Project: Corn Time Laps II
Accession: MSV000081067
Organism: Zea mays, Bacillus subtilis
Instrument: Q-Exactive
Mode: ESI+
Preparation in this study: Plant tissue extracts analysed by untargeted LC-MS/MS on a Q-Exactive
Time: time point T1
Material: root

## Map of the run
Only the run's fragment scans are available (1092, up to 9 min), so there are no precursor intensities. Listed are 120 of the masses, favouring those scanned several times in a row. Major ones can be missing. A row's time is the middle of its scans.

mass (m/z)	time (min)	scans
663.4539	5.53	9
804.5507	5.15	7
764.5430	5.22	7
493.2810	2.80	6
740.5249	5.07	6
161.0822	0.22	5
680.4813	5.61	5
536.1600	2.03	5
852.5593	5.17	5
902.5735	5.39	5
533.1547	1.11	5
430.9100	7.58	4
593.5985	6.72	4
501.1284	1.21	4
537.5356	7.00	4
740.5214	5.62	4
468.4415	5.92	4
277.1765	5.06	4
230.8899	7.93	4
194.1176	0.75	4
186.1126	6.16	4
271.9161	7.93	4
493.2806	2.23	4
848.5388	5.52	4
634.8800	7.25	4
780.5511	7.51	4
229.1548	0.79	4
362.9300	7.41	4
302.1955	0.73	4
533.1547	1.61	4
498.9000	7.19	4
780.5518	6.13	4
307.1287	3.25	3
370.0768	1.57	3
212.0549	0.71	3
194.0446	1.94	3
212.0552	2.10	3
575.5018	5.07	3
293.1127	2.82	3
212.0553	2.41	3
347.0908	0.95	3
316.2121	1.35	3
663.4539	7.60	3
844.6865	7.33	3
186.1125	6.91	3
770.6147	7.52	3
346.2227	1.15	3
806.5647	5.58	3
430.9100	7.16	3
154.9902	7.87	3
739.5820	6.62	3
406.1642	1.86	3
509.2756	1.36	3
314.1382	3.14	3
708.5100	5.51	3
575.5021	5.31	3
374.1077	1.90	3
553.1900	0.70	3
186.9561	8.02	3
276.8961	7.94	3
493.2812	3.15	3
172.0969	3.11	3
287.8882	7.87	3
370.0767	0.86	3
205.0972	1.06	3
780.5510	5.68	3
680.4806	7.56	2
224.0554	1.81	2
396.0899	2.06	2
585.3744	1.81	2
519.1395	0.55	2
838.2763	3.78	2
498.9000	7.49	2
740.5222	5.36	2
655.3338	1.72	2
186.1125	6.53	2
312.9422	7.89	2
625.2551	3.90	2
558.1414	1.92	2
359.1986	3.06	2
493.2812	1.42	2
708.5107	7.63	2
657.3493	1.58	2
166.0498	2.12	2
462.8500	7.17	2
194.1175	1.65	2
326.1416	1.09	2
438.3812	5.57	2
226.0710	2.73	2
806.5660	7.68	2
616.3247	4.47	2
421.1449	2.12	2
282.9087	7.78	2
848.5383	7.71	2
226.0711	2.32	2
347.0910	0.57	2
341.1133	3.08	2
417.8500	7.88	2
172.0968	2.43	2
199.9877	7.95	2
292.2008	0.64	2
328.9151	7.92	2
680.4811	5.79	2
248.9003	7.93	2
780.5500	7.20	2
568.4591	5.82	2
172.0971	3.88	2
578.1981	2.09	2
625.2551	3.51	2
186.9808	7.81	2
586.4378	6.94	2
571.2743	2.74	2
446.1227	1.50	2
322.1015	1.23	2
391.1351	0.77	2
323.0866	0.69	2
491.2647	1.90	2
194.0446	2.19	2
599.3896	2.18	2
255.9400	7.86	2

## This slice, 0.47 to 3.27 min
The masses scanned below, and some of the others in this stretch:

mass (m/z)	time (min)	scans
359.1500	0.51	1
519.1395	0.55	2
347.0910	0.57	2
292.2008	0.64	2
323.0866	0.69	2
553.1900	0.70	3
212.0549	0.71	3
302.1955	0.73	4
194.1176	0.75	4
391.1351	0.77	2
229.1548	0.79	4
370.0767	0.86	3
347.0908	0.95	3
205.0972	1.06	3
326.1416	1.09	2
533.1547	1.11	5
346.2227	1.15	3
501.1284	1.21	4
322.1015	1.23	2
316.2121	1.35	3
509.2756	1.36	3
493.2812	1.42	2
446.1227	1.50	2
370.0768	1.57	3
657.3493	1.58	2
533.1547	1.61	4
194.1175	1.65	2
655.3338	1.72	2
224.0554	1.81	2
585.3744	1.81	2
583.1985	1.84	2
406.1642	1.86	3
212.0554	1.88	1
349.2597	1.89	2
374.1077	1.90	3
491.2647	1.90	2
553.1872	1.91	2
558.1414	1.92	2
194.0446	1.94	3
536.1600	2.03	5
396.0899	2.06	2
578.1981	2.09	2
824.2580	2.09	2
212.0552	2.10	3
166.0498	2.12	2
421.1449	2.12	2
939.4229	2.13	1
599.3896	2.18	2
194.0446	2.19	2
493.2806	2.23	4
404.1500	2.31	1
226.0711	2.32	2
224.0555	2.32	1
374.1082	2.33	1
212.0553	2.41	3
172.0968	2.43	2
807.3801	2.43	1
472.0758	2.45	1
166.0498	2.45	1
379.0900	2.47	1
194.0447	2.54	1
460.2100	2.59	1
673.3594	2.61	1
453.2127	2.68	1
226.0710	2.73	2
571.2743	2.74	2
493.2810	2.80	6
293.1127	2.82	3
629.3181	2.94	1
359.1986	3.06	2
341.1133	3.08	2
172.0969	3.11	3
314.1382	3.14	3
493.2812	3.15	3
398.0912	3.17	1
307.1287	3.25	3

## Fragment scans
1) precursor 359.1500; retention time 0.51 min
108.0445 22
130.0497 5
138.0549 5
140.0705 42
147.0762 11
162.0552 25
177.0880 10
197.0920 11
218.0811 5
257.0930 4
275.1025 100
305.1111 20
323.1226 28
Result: Small ions: 147.0762 C5H11N2O3+, 140.0705 C7H10NO2+, 138.0549 C7H8NO2+, 130.0497 C5H8NO3+, 108.0445 C6H6NO+. Formula: undetermined. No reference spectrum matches.

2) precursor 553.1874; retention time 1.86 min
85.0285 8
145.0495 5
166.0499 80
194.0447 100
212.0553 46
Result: [M+NH4]+ of C21H29NO15; a weak lead is DIBOA dihexose, COc1ccc2c(c1)OC(OC1OC(CO)C(O)C(OC3OC(CO)C(O)C(O)C3O)C1O)C(=O)N2O or something close to it. Estimated probability 0.53.
Chance of each structure for C21H29NO15 [M+NH4]+: DIBOA dihexose, COc1ccc2c(c1)OC(OC1OC(CO)C(O)C(OC3OC(CO)C(O)C(O)C3O)C1O)C(=O)N2O 0.26; COc1ccc2c(c1)OC(OC1OC(CO)C(O)C(O)C1O)C(=O)N2OC1OC(CO)C(O)C(O)C1O 0.13; COc1ccc2c(c1)OC(OC1OC(COC3OC(CO)C(O)C(O)C3O)C(O)C(O)C1O)C(=O)N2O (in silico) 0.05; COc1ccc2c(c1)OC(OC1OC(CO)C(OC3OC(CO)C(O)C(O)C3O)C(O)C1O)C(=O)N2O (in silico) 0.03; DIMBOA + O-Hex-Hex, COc1ccc2c(c1)OC(OC1OC(CO)C(O)C(O)C1OC1OC(CO)C(O)C(O)C1O)C(=O)N2O (in silico) 0.03; something else 0.50
Peaks: 212.0553 = C9H10NO5+; 194.0447 = C9H8NO4+; 166.0499 = C8H8NO3+; 145.0495 = C6H9O4+; 85.0285 = C4H5O2+

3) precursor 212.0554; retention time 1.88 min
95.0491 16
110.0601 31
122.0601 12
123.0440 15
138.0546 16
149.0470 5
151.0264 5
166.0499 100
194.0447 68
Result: Composition C9H10NO5+; not identified further. Estimated probability 1.00. Class: Benzoxazines.
Peaks: 194.0447 = C9H8NO4+ loss of H2O; 166.0499 = C8H8NO3+ loss of CH2O2; 138.0546 = C7H8NO2+ loss of C2H2O3; 123.0440 = C7H7O2+ loss of C2H3NO3; 122.0601 = C7H8NO+ loss of C2H2O4; 110.0601 = C6H8NO+; 95.0491 = C6H7O+

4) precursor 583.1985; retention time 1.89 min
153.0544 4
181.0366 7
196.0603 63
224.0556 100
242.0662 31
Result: Ion C22H35N2O16+, likely [M+NH4]+ of C22H31NO16; structure open. Estimated probability 0.98.
Peaks: 242.0662 = C10H12NO6+; 224.0556 = C10H10NO5+; 196.0603 = C9H10NO4+; 153.0544 = C8H9O3+

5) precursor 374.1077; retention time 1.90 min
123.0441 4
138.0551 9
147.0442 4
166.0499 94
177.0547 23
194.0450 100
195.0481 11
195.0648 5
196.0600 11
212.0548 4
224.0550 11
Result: C15H19NO10, [M+H]+: DIMBOA + O-Hex or an isomer (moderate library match). COc1ccc2c(c1)OC(OC1OC(CO)C(O)C(O)C1O)C(=O)N2O.
Peaks: 212.0548 = C9H10NO5+; 196.0600 = C9H10NO4+; 195.0648 = C10H11O4+; 194.0450 = C9H8NO4+; 166.0499 = C8H8NO3+; 138.0551 = C7H8NO2+

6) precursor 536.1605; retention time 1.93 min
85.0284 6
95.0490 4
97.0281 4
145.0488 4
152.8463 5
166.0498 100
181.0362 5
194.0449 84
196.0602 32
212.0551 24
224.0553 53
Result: Ion C21H30NO15+, likely [M+H]+ of C21H29NO15; structure open. Estimated probability 0.95.
Chance of each structure for C21H29NO15 [M+H]+: DIBOA dihexose, COc1ccc2c(c1)OC(OC1OC(CO)C(O)C(OC3OC(CO)C(O)C(O)C3O)C1O)C(=O)N2O 0.14; COc1ccc2c(c1)OC(OC1OC(CO)C(OC3OC(CO)C(O)C(O)C3O)C(O)C1O)C(=O)N2O (in silico) 0.04; something else 0.82
Peaks: 224.0553 = C10H10NO5+; 212.0551 = C9H10NO5+; 196.0602 = C9H10NO4+; 194.0449 = C9H8NO4+; 166.0498 = C8H8NO3+; 145.0488 = C6H9O4+; 97.0281 = C5H5O2+; 95.0490 = C6H7O+; 85.0284 = C4H5O2+

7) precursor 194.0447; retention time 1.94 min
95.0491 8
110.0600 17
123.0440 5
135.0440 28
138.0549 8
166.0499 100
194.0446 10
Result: Composition C9H8NO4+; not identified further. May be an in-source fragment. Estimated probability 1.00.
Peaks: 194.0446 = C9H8NO4+ precursor; 166.0499 = C8H8NO3+ loss of CO; 138.0549 = C7H8NO2+ loss of C2O2; 135.0440 = C8H7O2+ loss of CHNO2; 123.0440 = C7H7O2+ loss of C2HNO2; 110.0600 = C6H8NO+ loss of C3O3; 95.0491 = C6H7O+ loss of C3HNO3

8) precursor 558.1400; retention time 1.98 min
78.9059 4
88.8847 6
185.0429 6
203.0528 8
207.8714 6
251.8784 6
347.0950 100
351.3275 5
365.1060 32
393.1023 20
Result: Elutes with scan 2, and together they fit one molecule, C21H29NO15, as [M+NH4]+ there and [M+Na]+ here. So this ion is probably C21H29NNaO15+.
Chance of each structure for C21H29NO15 [M+Na]+: COc1ccc2c(c1)OC(OC1OC(COC3OC(CO)C(O)C(O)C3O)C(O)C(O)C1O)C(=O)N2O (in silico) 0.07; COc1ccc2c(c1)OC(OC1OC(CO)C(OC3OC(CO)C(O)C(O)C3O)C(O)C1O)C(=O)N2O (in silico) 0.05; something else 0.88
Peaks: 393.1023 = C15H21O12+; 365.1060 = C12H22NaO11+; 347.0950 = C12H20NaO10+; 203.0528 = C6H12NaO6+; 185.0429 = C6H10NaO5+

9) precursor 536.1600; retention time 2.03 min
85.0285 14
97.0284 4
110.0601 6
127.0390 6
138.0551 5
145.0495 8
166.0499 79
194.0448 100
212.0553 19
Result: Composition C21H30NO15+; not identified further. Estimated probability 1.00.
Peaks: 212.0553 = C9H10NO5+; 194.0448 = C9H8NO4+; 166.0499 = C8H8NO3+; 145.0495 = C6H9O4+; 138.0551 = C7H8NO2+; 127.0390 = C6H7O3+; 110.0601 = C6H8NO+; 97.0284 = C5H5O2+; 85.0285 = C4H5O2+

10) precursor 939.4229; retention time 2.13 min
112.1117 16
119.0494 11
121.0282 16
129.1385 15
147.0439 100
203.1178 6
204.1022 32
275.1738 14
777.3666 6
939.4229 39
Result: Small ions: 129.1385 C7H17N2+, 112.1117 C7H14N+. Formula: undetermined. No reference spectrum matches.

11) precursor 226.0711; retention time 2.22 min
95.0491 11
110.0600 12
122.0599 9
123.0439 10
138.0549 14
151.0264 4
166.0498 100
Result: Composition C10H12NO5+; not identified further. May be an in-source fragment. Estimated probability 1.00.
Peaks: 166.0498 = C8H8NO3+ loss of C2H4O2; 138.0549 = C7H8NO2+ loss of C3H4O3; 123.0439 = C7H7O2+; 122.0599 = C7H8NO+; 110.0600 = C6H8NO+; 95.0491 = C6H7O+

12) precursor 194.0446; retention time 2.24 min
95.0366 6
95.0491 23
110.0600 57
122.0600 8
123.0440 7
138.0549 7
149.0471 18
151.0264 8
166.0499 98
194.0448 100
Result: Composition C9H8NO4+; not identified further. Estimated probability 1.00.
Peaks: 194.0448 = C9H8NO4+ precursor; 166.0499 = C8H8NO3+ loss of CO; 149.0471 = C8H7NO2+•; 138.0549 = C7H8NO2+ loss of C2O2; 123.0440 = C7H7O2+ loss of C2HNO2; 122.0600 = C7H8NO+ loss of C2O3; 110.0600 = C6H8NO+ loss of C3O3; 95.0491 = C6H7O+ loss of C3HNO3

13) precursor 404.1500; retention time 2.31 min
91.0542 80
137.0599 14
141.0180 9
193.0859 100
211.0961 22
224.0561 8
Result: Formula candidates: C24H22NO5+, score 0.56. Under C24H22NO5+: peaks explained: 224.0561 C10H10NO5+, 211.0961 C11H15O4+, 193.0859 C11H13O3+, 141.0180 C6H5O4+, 137.0599 C8H9O2+, 91.0542 C7H7+. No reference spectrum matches.

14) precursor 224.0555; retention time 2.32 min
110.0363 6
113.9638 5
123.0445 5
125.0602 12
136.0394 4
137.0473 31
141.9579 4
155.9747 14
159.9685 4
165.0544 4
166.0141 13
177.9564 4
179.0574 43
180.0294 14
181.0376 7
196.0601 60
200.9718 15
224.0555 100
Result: Ion formula probably C10H10NO5+. Estimated probability 0.82.
Chance of each structure for C10H11NO6 [M+H-H2O]+: COc1cc(CC(=O)O)c([N+](=O)[O-])cc1OC 0.09; 2,4-Dihydroxy-7,8-dimethoxy-2H-1,4-benzoxazin-3(4H)-one, COc1ccc2c(c1OC)OC(O)C(=O)N2O 0.09; something else 0.82
Peaks: 224.0555 = C10H10NO5+ precursor; 196.0601 = C9H10NO4+ loss of CO; 181.0376 = C8H7NO4+•; 180.0294 = C8H6NO4+ loss of C2H4O; 179.0574 = C9H9NO3+•; 166.0141 = C7H4NO4+ loss of C3H6O; 165.0544 = C9H9O3+ loss of CHNO2; 137.0473 = C7H7NO2+•; 136.0394 = C7H6NO2+ loss of C3H4O3; 125.0602 = C7H9O2+ loss of C3HNO3; 123.0445 = C7H7O2+; 110.0363 = C6H6O2+•

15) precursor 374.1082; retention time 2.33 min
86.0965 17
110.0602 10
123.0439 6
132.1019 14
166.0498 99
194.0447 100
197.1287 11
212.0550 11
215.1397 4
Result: Composition C15H20NO10+; not identified further. Estimated probability 1.00. Class: Organooxygen compounds.
Peaks: 212.0550 = C9H10NO5+; 194.0447 = C9H8NO4+; 166.0498 = C8H8NO3+; 132.1019 = C6H14NO2+; 123.0439 = C7H7O2+; 110.0602 = C6H8NO+; 86.0965 = C5H12N+

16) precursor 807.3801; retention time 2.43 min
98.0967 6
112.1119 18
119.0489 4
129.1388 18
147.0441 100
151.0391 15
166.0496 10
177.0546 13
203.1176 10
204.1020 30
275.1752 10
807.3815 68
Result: Ion formula probably C42H55N4O12+. Estimated probability 0.53.
Peaks: 807.3815 = C42H55N4O12+ precursor; 275.1752 = C16H23N2O2+; 204.1020 = C12H14NO2+; 203.1176 = C12H15N2O+; 177.0546 = C10H9O3+; 166.0496 = C8H8NO3+; 151.0391 = C8H7O3+; 147.0441 = C9H7O2+; 129.1388 = C7H17N2+; 119.0489 = C8H7O+; 112.1119 = C7H14N+; 98.0967 = C6H12N+

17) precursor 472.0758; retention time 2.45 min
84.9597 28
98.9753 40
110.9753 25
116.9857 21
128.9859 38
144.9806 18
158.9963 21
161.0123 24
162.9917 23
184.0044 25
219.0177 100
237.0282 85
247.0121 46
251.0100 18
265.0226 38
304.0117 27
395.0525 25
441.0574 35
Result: Likely metal adduct ion. Estimated probability 0.78.

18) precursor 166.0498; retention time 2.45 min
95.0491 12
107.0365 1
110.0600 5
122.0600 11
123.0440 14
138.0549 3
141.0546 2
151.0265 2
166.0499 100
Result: Level 3: C8H7NO3 | [M+H]+ | Coixol or isomer | COc1ccc2[nH]c(=O)oc2c1.
Peaks: 166.0499 = C8H8NO3+ precursor; 151.0265 = C7H5NO3+•; 138.0549 = C7H8NO2+ loss of CO; 123.0440 = C7H7O2+ loss of HNCO; 122.0600 = C7H8NO+ loss of CO2; 110.0600 = C6H8NO+ loss of C2O2; 95.0491 = C6H7O+ loss of C2HNO2

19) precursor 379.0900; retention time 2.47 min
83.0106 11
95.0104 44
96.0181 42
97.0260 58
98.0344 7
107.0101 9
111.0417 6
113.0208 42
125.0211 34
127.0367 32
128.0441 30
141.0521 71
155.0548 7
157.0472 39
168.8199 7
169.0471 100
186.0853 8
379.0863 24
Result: Small ions: 98.0344 C3H4N3O+. Formula candidates: C18H16N2NaO6+, score 0.38. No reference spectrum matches.

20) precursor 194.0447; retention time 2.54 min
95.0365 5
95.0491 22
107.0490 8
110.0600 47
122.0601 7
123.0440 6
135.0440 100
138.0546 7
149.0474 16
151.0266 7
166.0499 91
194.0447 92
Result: Composition C9H8NO4+; not identified further. Estimated probability 1.00.
Peaks: 194.0447 = C9H8NO4+ precursor; 166.0499 = C8H8NO3+ loss of CO; 149.0474 = C8H7NO2+•; 138.0546 = C7H8NO2+ loss of C2O2; 135.0440 = C8H7O2+ loss of CHNO2; 123.0440 = C7H7O2+ loss of C2HNO2; 122.0601 = C7H8NO+ loss of C2O3; 110.0600 = C6H8NO+ loss of C3O3; 107.0490 = C7H7O+ loss of C2HNO3; 95.0491 = C6H7O+ loss of C3HNO3

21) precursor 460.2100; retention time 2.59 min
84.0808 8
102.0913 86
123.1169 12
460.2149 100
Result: Formula candidates: C21H35NO8P+, score 0.68. Under C21H35NO8P+: peaks explained: 123.1169 C9H15+, 102.0913 C5H12NO+, 84.0808 C5H10N+. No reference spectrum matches.

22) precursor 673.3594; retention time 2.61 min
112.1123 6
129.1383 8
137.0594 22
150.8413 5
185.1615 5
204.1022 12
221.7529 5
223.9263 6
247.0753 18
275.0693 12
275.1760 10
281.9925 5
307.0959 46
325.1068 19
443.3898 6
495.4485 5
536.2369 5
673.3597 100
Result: Small ions: 129.1383 C7H17N2+, 112.1123 C7H14N+. Formula: undetermined. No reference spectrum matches.

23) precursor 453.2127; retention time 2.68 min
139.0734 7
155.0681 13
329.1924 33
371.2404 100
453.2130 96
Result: Formula: undetermined. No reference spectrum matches.

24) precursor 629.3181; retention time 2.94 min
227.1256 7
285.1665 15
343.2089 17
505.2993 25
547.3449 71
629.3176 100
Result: Formula candidates: C26H56NaO11P2+, score 0.12. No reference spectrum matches.

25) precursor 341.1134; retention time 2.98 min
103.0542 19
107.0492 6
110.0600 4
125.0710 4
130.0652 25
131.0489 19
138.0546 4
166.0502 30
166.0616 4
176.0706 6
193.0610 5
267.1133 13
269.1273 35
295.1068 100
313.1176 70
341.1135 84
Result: Ion formula probably C18H17N2O5+. Estimated probability 0.56.
Peaks: 341.1135 = C18H17N2O5+ precursor; 313.1176 = C17H17N2O4+ loss of CO; 295.1068 = C17H15N2O3+ loss of CH2O2; 269.1273 = C16H17N2O2+ loss of C2O3; 267.1133 = C16H15N2O2+ loss of C2H2O3; 193.0610 = C9H9N2O3+; 176.0706 = C10H10NO2+; 166.0502 = C8H8NO3+; 138.0546 = C7H8NO2+; 131.0489 = C9H7O+; 130.0652 = C9H8N+; 125.0710 = C6H9N2O+; 110.0600 = C6H8NO+; 107.0492 = C7H7O+; 103.0542 = C8H7+

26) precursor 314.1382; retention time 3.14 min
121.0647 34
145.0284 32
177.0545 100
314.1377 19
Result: [M+H]+, C18H19NO4, COc1cc(C=CC(=O)NCCc2ccc(O)cc2)ccc1O, feruloyltyramine [level 2].
Peaks: 314.1377 = C18H20NO4+ precursor; 177.0545 = C10H9O3+ feruloyl acylium; 145.0284 = C9H5O2+; 121.0647 = C8H9O+ from *CCc1ccc(O)cc1

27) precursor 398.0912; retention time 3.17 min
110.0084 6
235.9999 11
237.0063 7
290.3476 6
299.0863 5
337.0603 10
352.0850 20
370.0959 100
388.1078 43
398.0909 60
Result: Losses from the precursor: CO to 370.0959, CH2O2 to 352.0850. Formula: undetermined. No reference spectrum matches.

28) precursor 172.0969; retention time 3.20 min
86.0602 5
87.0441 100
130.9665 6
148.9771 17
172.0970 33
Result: Composition C8H14NO3+; not identified further. May be an in-source fragment. Estimated probability 0.95.
Peaks: 172.0970 = C8H14NO3+ precursor; 87.0441 = C4H7O2+ loss of C4H7NO; 86.0602 = C4H8NO+ loss of C4H6O2

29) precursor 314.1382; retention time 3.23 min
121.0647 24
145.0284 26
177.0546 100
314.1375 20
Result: Composition C18H20NO4+; not identified further. Estimated probability 1.00. Class: Phenols.
Peaks: 314.1375 = C18H20NO4+ precursor; 177.0546 = C10H9O3+; 145.0284 = C9H5O2+; 121.0647 = C8H9O+

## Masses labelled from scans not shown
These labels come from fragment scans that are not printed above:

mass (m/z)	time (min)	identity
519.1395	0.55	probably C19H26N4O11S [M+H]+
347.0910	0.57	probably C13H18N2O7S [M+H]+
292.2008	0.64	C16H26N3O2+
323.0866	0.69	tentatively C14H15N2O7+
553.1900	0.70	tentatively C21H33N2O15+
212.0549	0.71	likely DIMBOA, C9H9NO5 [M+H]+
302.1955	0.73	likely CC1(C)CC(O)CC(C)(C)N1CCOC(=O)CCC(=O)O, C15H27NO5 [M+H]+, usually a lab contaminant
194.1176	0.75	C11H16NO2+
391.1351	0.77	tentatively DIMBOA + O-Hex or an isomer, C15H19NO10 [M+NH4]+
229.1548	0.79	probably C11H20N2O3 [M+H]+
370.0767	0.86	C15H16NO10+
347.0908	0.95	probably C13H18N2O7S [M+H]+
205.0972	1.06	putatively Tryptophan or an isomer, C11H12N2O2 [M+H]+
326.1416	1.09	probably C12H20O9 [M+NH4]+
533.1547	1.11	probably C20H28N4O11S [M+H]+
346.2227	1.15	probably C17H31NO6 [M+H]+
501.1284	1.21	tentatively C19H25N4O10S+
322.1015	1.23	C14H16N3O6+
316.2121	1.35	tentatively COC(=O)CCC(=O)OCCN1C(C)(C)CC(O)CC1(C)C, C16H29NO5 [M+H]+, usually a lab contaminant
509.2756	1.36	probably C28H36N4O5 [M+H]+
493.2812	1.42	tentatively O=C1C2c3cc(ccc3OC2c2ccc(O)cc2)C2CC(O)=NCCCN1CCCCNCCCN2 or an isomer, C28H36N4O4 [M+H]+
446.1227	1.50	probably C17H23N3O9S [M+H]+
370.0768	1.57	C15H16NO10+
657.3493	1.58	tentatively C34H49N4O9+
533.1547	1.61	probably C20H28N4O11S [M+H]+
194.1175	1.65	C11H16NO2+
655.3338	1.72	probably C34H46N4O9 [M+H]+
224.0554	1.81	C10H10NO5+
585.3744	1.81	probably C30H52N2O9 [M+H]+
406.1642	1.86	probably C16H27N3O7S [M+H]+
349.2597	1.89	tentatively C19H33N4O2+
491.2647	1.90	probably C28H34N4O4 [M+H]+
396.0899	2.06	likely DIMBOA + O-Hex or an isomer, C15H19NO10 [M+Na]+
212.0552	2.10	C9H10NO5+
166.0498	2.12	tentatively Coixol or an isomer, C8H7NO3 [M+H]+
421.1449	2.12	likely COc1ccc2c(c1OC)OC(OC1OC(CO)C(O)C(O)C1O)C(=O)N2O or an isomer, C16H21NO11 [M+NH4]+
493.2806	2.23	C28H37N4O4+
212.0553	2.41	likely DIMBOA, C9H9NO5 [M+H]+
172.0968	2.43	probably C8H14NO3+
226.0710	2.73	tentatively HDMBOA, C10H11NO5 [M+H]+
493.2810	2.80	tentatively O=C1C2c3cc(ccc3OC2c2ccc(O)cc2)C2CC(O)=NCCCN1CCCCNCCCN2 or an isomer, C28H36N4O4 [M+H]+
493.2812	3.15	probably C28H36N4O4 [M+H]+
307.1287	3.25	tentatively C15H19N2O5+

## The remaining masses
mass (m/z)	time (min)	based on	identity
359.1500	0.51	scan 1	unknown
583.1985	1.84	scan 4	probably C22H31NO16 [M+NH4]+
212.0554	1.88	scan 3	C9H10NO5+
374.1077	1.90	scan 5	tentatively DIMBOA + O-Hex or an isomer, C15H19NO10 [M+H]+
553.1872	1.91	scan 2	tentatively DIBOA dihexose or an isomer, C21H29NO15 [M+NH4]+
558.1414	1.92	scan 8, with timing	probably [M+Na]+ of the molecule that gives 553.1872 (tentatively DIBOA dihexose or an isomer)
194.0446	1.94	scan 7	C9H8NO4+
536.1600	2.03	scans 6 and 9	probably C21H29NO15 [M+H]+
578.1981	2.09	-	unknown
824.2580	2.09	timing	probably [2M+NH4]+ of the molecule that gives 421.1449 (C16H21NO11)
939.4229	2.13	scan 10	unknown
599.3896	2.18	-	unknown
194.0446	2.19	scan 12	C9H8NO4+
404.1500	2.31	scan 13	unknown
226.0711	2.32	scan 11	C10H12NO5+
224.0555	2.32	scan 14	tentatively C10H10NO5+
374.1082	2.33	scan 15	C15H20NO10+
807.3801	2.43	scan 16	tentatively C42H55N4O12+
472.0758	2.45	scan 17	probably a metal adduct ion
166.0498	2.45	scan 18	tentatively Coixol or an isomer, C8H7NO3 [M+H]+
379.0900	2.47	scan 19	unknown
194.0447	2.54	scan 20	C9H8NO4+
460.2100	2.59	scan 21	unknown
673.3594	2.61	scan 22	unknown
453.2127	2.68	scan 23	unknown
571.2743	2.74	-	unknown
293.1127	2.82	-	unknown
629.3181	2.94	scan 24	unknown
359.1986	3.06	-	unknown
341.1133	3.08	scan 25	tentatively C18H17N2O5+
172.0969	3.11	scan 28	probably C8H14NO3+
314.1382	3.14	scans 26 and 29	putatively feruloyltyramine, C18H19NO4 [M+H]+
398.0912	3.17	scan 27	unknown

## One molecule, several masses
- At 1.91 min, 2 masses probably come from one molecule, tentatively DIBOA dihexose or an isomer (C21H29NO15): 553.1872 [M+NH4]+ and 558.1414 [M+Na]+.
- At 2.12 min, 2 masses probably come from one molecule, likely COc1ccc2c(c1OC)OC(OC1OC(CO)C(O)C(O)C1O)C(=O)N2O or an isomer (C16H21NO11): 421.1449 [M+NH4]+ and 824.2580 [2M+NH4]+.